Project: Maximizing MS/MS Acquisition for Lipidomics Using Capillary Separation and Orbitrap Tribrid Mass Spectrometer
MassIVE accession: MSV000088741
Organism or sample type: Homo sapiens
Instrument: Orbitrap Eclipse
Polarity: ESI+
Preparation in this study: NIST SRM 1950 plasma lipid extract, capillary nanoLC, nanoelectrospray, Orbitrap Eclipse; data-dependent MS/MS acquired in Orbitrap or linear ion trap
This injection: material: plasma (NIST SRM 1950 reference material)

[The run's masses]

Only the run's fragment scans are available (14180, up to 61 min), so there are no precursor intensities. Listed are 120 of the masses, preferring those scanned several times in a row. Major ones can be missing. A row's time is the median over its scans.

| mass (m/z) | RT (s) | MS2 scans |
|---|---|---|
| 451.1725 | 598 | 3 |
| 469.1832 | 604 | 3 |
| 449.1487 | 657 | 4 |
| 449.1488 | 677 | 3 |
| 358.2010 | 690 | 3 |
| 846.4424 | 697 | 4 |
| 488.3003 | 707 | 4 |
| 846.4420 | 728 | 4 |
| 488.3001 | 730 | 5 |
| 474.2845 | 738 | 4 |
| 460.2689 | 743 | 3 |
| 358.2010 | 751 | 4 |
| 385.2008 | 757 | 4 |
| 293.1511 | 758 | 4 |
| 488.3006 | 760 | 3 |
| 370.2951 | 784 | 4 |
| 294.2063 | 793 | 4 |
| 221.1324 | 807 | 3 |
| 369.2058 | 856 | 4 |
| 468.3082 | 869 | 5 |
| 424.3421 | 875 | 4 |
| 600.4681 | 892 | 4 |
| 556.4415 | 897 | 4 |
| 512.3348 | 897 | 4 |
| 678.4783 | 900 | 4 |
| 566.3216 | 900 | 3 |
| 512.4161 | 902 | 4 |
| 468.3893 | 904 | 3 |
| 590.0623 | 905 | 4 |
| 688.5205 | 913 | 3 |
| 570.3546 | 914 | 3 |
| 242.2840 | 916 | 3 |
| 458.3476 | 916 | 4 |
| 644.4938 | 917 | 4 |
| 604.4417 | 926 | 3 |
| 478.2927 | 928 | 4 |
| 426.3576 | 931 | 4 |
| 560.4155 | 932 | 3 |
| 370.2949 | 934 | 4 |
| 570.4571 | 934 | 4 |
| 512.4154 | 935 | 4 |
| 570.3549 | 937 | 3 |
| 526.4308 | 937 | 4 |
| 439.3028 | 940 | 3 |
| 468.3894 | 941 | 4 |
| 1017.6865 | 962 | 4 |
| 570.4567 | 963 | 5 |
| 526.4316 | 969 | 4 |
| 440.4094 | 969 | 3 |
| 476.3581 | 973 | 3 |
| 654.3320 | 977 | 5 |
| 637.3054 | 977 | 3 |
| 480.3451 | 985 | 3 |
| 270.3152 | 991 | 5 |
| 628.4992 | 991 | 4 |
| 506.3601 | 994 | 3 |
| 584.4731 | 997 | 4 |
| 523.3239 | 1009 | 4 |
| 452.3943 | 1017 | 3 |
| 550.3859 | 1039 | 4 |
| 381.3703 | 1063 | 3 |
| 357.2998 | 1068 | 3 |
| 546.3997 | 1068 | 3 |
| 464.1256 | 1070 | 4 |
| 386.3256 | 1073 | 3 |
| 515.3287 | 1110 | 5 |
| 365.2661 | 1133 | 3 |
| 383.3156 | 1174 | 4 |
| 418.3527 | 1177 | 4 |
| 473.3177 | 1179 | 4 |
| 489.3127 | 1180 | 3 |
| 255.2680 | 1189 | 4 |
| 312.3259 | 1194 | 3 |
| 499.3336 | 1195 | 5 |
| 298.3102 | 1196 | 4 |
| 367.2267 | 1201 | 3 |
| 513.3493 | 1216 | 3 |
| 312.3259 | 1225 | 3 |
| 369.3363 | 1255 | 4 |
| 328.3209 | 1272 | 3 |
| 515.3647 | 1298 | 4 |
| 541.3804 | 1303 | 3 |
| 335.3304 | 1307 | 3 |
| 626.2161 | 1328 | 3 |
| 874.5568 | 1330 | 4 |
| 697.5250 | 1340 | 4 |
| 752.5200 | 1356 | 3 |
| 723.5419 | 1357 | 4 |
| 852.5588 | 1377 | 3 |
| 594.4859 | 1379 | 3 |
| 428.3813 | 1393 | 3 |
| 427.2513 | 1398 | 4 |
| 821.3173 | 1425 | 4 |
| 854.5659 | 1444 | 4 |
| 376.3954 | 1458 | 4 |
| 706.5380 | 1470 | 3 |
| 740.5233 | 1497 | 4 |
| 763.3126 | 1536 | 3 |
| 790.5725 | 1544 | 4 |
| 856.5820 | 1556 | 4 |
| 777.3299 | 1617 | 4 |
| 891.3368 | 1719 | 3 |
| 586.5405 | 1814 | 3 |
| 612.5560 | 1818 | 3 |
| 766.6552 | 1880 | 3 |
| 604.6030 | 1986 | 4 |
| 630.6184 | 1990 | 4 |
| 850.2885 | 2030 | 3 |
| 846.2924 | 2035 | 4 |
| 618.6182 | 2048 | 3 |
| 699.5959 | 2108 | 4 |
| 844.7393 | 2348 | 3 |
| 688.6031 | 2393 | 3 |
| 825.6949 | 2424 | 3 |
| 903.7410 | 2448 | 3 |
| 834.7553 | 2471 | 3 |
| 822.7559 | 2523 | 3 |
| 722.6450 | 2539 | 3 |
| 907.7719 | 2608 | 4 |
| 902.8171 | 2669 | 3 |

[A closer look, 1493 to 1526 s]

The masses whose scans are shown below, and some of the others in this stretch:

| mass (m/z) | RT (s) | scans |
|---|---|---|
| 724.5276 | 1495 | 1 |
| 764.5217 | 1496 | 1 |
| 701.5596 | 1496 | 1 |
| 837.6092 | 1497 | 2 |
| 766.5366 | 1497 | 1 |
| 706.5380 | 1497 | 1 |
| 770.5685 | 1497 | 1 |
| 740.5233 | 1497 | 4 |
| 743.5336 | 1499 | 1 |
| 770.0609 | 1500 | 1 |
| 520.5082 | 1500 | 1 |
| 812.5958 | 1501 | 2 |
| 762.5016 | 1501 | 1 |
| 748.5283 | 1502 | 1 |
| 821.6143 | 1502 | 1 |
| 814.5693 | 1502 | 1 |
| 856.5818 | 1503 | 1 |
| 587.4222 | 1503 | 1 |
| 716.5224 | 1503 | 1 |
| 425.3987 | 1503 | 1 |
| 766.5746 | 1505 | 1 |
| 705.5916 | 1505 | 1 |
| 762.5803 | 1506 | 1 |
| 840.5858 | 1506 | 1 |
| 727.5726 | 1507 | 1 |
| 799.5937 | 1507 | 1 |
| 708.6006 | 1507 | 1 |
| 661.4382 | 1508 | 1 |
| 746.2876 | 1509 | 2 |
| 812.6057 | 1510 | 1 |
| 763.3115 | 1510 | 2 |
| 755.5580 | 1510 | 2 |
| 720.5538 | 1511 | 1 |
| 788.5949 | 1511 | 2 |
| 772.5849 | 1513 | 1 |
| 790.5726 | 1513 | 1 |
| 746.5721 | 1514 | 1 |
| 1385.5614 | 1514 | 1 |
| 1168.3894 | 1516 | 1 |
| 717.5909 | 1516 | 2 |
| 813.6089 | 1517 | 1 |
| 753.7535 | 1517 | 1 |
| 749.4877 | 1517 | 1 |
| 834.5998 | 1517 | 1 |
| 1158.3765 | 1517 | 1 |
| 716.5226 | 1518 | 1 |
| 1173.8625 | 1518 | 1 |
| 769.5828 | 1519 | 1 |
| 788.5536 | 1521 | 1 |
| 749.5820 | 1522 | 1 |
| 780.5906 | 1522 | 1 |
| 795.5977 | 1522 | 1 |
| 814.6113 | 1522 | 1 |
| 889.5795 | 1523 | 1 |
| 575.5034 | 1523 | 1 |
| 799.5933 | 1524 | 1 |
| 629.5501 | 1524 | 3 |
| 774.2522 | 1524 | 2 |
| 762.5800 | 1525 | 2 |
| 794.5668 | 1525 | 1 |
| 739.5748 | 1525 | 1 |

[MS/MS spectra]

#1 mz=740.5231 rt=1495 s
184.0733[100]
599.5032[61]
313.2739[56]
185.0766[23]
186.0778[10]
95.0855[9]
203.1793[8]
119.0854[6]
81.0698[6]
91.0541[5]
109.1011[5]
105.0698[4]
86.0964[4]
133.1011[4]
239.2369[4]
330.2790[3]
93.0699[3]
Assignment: The ion is C41H75NO8P+. Likely class: Glycerophospholipids.
Peak formulas, by exact mass:
599.5032: C39H67O4+
313.2739: C19H37O3+
203.1793: C15H23+
184.0733: C5H15NO4P+
133.1011: C10H13+
119.0854: C9H11+
109.1011: C8H13+
105.0698: C8H9+
95.0855: C7H11+
91.0541: C7H7+
86.0964: C5H12N+
81.0698: C6H9+

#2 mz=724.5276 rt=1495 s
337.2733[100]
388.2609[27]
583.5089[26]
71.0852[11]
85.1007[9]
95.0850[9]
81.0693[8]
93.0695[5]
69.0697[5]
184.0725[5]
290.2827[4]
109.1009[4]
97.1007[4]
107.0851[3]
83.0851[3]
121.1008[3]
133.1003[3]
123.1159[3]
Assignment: Likely formula C41H74NO7P ([M+H]+, ion C41H75NO7P+). Likely class: Glycerophospholipids.
Peak formulas, by exact mass:
583.5089: C39H67O3+
337.2733: C21H37O3+
290.2827: C20H36N+
184.0725: C5H15NO4P+
109.1009: C8H13+
97.1007: C7H13+
95.0850: C7H11+
93.0695: C7H9+
85.1007: C6H13+
81.0693: C6H9+
71.0852: C5H11+
69.0697: C5H9+

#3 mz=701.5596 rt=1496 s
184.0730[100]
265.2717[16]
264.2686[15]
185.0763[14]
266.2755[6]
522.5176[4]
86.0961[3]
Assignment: Fragments are those of a sphingomyelin. Mass fits SM 34:2;O2, C39H77N2O6P, as [M+H]+. Sum composition; the individual chains are not resolved.
Peak formulas, by exact mass:
264.2686: C18H34N+
184.0730: C5H15NO4P+

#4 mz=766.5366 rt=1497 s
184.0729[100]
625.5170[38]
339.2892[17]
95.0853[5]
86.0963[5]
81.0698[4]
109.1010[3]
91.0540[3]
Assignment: The ion is C43H77NO8P+. Likely class: Glycerophospholipids.
Peak formulas, by exact mass:
625.5170: C41H69O4+
339.2892: C21H39O3+
184.0729: C5H15NO4P+
95.0853: C7H11+
86.0963: C5H12N+
81.0698: C6H9+

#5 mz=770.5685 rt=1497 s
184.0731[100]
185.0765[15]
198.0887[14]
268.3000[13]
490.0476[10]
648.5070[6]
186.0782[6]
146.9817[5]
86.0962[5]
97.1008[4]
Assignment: Likely formula C43H80NO8P ([M+H]+, ion C43H81NO8P+). Likely class: Glycerophospholipids.
Peak formulas, by exact mass:
268.3000: C18H38N+
198.0887: C6H17NO4P+
184.0731: C5H15NO4P+
97.1008: C7H13+
86.0962: C5H12N+

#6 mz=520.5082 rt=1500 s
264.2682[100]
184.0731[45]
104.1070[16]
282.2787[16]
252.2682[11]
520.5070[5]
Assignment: Level 3: Cer 18:1;O2/16:0 | C34H67NO3 | [M+H-H2O]+. Double-bond positions are not determined.
Peak formulas, by exact mass:
520.5070: precursor
282.2787: C18H36NO+
264.2682: C18H34N+
252.2682: C17H34N+

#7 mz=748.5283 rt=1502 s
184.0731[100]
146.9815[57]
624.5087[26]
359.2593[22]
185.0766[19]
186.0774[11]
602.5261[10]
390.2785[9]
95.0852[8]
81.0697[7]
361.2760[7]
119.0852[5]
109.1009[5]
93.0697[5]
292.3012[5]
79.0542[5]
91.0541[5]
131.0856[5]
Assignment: The ion is C43H75NO7P+. Likely class: Glycerophospholipids.
Peak formulas, by exact mass:
624.5087: C37H71NO4P+
390.2785: C27H36NO+
359.2593: C26H33N+•
184.0731: C5H15NO4P+
131.0856: C10H11+
119.0852: C9H11+
109.1009: C8H13+
95.0852: C7H11+
93.0697: C7H9+
91.0541: C7H7+
81.0697: C6H9+
79.0542: C6H7+

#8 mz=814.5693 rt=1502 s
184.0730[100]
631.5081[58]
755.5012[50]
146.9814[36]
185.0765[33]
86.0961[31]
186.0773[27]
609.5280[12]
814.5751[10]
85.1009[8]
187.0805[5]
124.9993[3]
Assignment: The ion is C46H82NNaO7P+. Likely class: Glycerophospholipids.
Peak formulas, by exact mass:
814.5751: precursor
631.5081: C43H67O3+
146.9814: C2H5NaO4P+
86.0961: C5H12N+
85.1009: C6H13+

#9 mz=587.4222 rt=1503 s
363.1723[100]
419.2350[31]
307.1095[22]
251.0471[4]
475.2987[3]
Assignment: Likely formula C36H59O4P ([M+H]+, ion C36H60O4P+).
Peak formulas, by exact mass:
363.1723: C20H28O4P+
307.1095: C16H20O4P+
Chance of each structure for C36H59O4P [M+H]+:
0.12 bis(2,4,6-tritert-butylphenyl) hydrogen phosphate, CC(C)(C)c1cc(C(C)(C)C)c(OP(=O)(O)Oc2c(C(C)(C)C)cc(C(C)(C)C)cc2C(C)(C)C)c(C(C)(C)C)c1
0.09 bis(2,4-ditert-butylphenyl) octyl phosphate, CCCCCCCCOP(=O)(Oc1ccc(C(C)(C)C)cc1C(C)(C)C)Oc1ccc(C(C)(C)C)cc1C(C)(C)C
0.79 none of these

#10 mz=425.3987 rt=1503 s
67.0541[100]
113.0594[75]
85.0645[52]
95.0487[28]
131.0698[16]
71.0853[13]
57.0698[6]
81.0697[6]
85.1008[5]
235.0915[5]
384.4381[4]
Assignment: Ion C27H53O3+; neutral C27H52O3, RDBE 2; structure open.
Peak formulas, by exact mass:
131.0698: C6H11O3+
113.0594: C6H9O2+
95.0487: C6H7O+
85.1008: C6H13+
85.0645: C5H9O+
81.0697: C6H9+
71.0853: C5H11+
67.0541: C5H7+
57.0698: C4H9+

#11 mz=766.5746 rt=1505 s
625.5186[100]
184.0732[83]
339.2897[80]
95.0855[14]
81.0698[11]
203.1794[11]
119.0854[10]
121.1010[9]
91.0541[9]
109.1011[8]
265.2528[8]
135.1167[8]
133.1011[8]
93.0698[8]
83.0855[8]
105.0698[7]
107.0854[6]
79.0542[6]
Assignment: [M+H]+ of PC O-36:5, C44H80NO7P (rule-based lipid annotation). Only the total of carbons and double bonds is known.
Peak formulas, by exact mass:
625.5186: C41H69O4+
339.2897: C21H39O3+
265.2528: C18H33O+
203.1794: C15H23+
184.0732: C5H15NO4P+
135.1167: C10H15+
133.1011: C10H13+
121.1010: C9H13+
119.0854: C9H11+
109.1011: C8H13+
107.0854: C8H11+
105.0698: C8H9+
95.0855: C7H11+
93.0698: C7H9+
91.0541: C7H7+
83.0855: C6H11+
81.0698: C6H9+
79.0542: C6H7+

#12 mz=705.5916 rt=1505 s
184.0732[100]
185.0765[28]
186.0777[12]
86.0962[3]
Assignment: Lipid: SM 34:0;O2 (C39H81N2O6P, [M+H]+).
Peak formulas, by exact mass:
184.0732: C5H15NO4P+

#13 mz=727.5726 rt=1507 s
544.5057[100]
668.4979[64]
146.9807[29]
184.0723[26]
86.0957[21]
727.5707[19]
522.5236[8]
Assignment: Comes out with scan 12, and the two masses fit one molecule, C39H81N2O6P, as [M+H]+ there and [M+Na]+ here. That would make the ion C39H81N2NaO6P+.
Peak formulas, by exact mass:
727.5707: precursor
668.4979: C36H72NNaO6P+ loss of C3H9N
522.5236: C34H68NO2+
146.9807: C2H5NaO4P+
86.0957: C5H12N+

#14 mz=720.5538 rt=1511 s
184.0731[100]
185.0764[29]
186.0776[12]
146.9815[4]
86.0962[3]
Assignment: [M+H]+ of PC 31:0, C39H78NO8P.
Peak formulas, by exact mass:
184.0731: C5H15NO4P+

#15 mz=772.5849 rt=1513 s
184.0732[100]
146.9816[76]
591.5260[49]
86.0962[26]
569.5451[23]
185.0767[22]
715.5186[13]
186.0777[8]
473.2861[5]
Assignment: Likely formula C43H82NO8P ([M+H]+, ion C43H83NO8P+). Likely class: Glycerophospholipids.
Peak formulas, by exact mass:
184.0732: C5H15NO4P+
86.0962: C5H12N+

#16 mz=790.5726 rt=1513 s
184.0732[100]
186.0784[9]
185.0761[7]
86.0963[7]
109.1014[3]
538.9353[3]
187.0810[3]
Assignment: Best ion formula, uncertain: C44H82NNaO7P+. Likely class: Glycerophospholipids. This scan alone may not settle the call.
Peak formulas, by exact mass:
86.0963: C5H12N+

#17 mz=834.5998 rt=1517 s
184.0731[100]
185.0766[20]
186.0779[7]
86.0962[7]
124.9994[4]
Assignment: Lipid: PC 40:6 (C48H84NO8P, [M+H]+). Sum composition; the individual chains are not resolved.
Peak formulas, by exact mass:
184.0731: C5H15NO4P+
124.9994: C2H6O4P+
86.0962: C5H12N+

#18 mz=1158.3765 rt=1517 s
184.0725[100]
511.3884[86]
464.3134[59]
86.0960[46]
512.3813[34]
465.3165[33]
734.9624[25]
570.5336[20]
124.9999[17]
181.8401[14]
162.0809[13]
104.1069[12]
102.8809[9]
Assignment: Low-mass fragments fit 104.1069 C5H14NO+, 86.0960 C5H12N+. No confident formula. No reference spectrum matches.

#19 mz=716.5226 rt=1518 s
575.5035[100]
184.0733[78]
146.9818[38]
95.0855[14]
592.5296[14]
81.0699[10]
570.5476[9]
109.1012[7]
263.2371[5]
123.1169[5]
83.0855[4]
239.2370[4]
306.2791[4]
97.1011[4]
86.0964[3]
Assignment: The ion is C39H75NO8P+. Likely class: Glycerophospholipids.
Peak formulas, by exact mass:
592.5296: C37H70NO4+
575.5035: C37H67O4+
306.2791: C20H36NO+
263.2371: C18H31O+
239.2370: C16H31O+
184.0733: C5H15NO4P+
123.1169: C9H15+
109.1012: C8H13+
95.0855: C7H11+
83.0855: C6H11+
81.0699: C6H9+

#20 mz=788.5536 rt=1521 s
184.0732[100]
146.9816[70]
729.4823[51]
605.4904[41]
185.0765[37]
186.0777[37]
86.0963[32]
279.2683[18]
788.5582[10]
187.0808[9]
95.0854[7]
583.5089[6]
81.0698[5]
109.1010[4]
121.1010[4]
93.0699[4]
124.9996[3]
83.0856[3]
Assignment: The ion is C44H80NNaO7P+. Likely class: Glycerophospholipids.
Peak formulas, by exact mass:
788.5582: precursor
729.4823: C41H71NaO7P+ loss of C3H9N
279.2683: C19H35O+
146.9816: C2H5NaO4P+
95.0854: C7H11+
86.0963: C5H12N+
81.0698: C6H9+

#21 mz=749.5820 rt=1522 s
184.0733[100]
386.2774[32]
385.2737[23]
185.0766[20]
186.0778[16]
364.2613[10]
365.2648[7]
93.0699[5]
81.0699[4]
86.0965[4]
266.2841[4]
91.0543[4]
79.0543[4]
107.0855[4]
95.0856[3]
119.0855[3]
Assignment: Low-mass fragments fit 93.0699 C7H9+. Tentative formulas, best first: C40H82N2O8P+, score 0.10. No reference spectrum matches.

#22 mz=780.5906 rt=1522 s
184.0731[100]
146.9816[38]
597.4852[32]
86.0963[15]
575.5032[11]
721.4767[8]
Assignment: Best ion formula, uncertain: C45H83NO7P+.
Peak formulas, by exact mass:
575.5032: C37H67O4+
184.0731: C5H15NO4P+
86.0963: C5H12N+

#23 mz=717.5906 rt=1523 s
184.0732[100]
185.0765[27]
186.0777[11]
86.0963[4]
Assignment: sphingomyelin; SM 35:1;O2; C40H81N2O6P; [M+H]+. Sum composition; the individual chains are not resolved.
Peak formulas, by exact mass:
184.0732: C5H15NO4P+

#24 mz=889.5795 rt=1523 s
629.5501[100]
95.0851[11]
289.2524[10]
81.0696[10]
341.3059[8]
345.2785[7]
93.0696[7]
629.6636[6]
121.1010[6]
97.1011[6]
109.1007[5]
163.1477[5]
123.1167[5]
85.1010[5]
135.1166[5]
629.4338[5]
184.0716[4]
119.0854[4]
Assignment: Tentatively the lipid PI 38:3 (C47H85O13P, [M+H]+).
Peak formulas, by exact mass:
629.5501: C41H73O4+
345.2785: C23H37O2+
289.2524: C20H33O+
163.1477: C12H19+
135.1166: C10H15+
123.1167: C9H15+
121.1010: C9H13+
109.1007: C8H13+
97.1011: C7H13+
95.0851: C7H11+
93.0696: C7H9+
85.1010: C6H13+
81.0696: C6H9+

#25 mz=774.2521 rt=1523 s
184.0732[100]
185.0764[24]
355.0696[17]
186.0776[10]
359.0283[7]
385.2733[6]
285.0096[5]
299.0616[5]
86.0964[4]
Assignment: Reads as siloxane background ion.

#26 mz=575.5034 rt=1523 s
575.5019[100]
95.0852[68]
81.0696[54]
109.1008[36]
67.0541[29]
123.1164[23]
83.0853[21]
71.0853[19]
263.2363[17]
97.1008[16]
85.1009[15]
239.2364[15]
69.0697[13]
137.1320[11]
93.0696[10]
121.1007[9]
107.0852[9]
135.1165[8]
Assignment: The ion is C37H67O4+. Likely class: Glycerolipids.
Peak formulas, by exact mass:
575.5019: precursor
263.2363: C18H31O+
239.2364: C16H31O+
137.1320: C10H17+
135.1165: C10H15+
123.1164: C9H15+
121.1007: C9H13+
109.1008: C8H13+
107.0852: C8H11+
97.1008: C7H13+
95.0852: C7H11+
93.0696: C7H9+
85.1009: C6H13+
83.0853: C6H11+
81.0696: C6H9+
71.0853: C5H11+
69.0697: C5H9+
67.0541: C5H7+

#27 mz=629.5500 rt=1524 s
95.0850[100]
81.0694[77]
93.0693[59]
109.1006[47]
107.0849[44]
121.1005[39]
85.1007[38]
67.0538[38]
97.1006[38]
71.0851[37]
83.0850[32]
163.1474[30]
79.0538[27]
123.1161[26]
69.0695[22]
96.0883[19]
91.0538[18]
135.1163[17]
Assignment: Best ion formula, uncertain: C41H73O4+.
Peak formulas, by exact mass:
163.1474: C12H19+
135.1163: C10H15+
123.1161: C9H15+
121.1005: C9H13+
109.1006: C8H13+
107.0849: C8H11+
97.1006: C7H13+
95.0850: C7H11+
93.0693: C7H9+
91.0538: C7H7+
85.1007: C6H13+
83.0850: C6H11+
81.0694: C6H9+
79.0538: C6H7+
71.0851: C5H11+
69.0695: C5H9+
67.0538: C5H7+

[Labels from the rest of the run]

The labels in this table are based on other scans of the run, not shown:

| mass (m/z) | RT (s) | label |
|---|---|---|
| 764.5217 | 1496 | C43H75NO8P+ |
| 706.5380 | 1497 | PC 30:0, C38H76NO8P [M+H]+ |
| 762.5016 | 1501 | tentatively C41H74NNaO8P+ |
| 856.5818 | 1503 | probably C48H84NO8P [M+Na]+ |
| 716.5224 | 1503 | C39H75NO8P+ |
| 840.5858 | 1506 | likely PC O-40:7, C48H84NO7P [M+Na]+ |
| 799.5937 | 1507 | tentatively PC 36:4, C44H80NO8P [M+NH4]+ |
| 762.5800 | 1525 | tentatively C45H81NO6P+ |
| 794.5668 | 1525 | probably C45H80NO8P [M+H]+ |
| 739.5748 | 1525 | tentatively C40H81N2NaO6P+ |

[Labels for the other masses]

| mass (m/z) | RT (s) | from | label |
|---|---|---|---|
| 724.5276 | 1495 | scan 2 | probably C41H74NO7P [M+H]+ |
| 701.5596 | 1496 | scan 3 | SM 34:2;O2, C39H77N2O6P [M+H]+ |
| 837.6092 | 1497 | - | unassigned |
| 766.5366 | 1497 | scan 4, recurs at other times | C43H77NO8P+ (perhaps background, or a peak's tail) |
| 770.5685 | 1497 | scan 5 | probably C43H80NO8P [M+H]+ |
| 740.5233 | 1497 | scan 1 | C41H75NO8P+ |
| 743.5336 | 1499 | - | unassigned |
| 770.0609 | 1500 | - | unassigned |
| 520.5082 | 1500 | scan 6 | Cer 18:1;O2/16:0, C34H67NO3 [M+H-H2O]+ |
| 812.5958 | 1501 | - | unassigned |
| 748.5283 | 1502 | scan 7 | C43H75NO7P+ |
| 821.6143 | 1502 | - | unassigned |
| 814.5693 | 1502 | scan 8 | C46H82NNaO7P+ |
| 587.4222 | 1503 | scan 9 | probably C36H59O4P [M+H]+ |
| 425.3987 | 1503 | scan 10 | C27H53O3+ |
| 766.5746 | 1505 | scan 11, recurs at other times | PC O-36:5, C44H80NO7P [M+H]+ (perhaps background, or a peak's tail) |
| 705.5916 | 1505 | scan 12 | SM 34:0;O2, C39H81N2O6P [M+H]+ |
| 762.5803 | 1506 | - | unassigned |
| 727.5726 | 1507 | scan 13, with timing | probably [M+Na]+ of the molecule that gives 705.5916 (SM 34:0;O2) |
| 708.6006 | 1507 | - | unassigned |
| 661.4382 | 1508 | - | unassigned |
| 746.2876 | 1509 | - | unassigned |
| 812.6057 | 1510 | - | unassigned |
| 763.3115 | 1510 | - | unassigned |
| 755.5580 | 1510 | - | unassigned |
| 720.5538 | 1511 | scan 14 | PC 31:0, C39H78NO8P [M+H]+ |
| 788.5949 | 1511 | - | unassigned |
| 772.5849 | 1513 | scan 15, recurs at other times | probably C43H82NO8P [M+H]+ (perhaps background, or a peak's tail) |
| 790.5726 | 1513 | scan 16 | tentatively C44H82NNaO7P+ |
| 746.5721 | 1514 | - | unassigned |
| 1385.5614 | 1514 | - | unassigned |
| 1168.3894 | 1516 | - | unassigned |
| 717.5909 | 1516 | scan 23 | SM 35:1;O2, C40H81N2O6P [M+H]+ |
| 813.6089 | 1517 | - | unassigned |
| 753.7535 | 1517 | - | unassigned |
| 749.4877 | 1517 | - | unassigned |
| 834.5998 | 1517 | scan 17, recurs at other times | PC 40:6, C48H84NO8P [M+H]+ (perhaps background, or a peak's tail) |
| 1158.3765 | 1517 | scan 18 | unassigned |
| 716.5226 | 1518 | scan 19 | C39H75NO8P+ |
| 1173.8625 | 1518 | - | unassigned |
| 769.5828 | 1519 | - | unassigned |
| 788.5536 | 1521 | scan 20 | C44H80NNaO7P+ |
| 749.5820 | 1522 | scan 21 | unassigned |
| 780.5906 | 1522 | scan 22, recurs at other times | tentatively C45H83NO7P+ (perhaps background, or a peak's tail) |
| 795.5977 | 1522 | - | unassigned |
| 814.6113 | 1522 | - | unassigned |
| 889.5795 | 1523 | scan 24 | tentatively PI 38:3, C47H85O13P [M+H]+ |
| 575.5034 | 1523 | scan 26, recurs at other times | C37H67O4+ (perhaps background, or a peak's tail) |
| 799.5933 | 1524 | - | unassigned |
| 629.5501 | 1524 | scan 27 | tentatively C41H73O4+ |
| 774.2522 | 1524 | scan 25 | probably a siloxane background ion |

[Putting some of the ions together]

- At 1505 s, 2 masses probably come from one molecule, SM 34:0;O2 (C39H81N2O6P): 705.5916 [M+H]+ and 727.5726 [M+Na]+.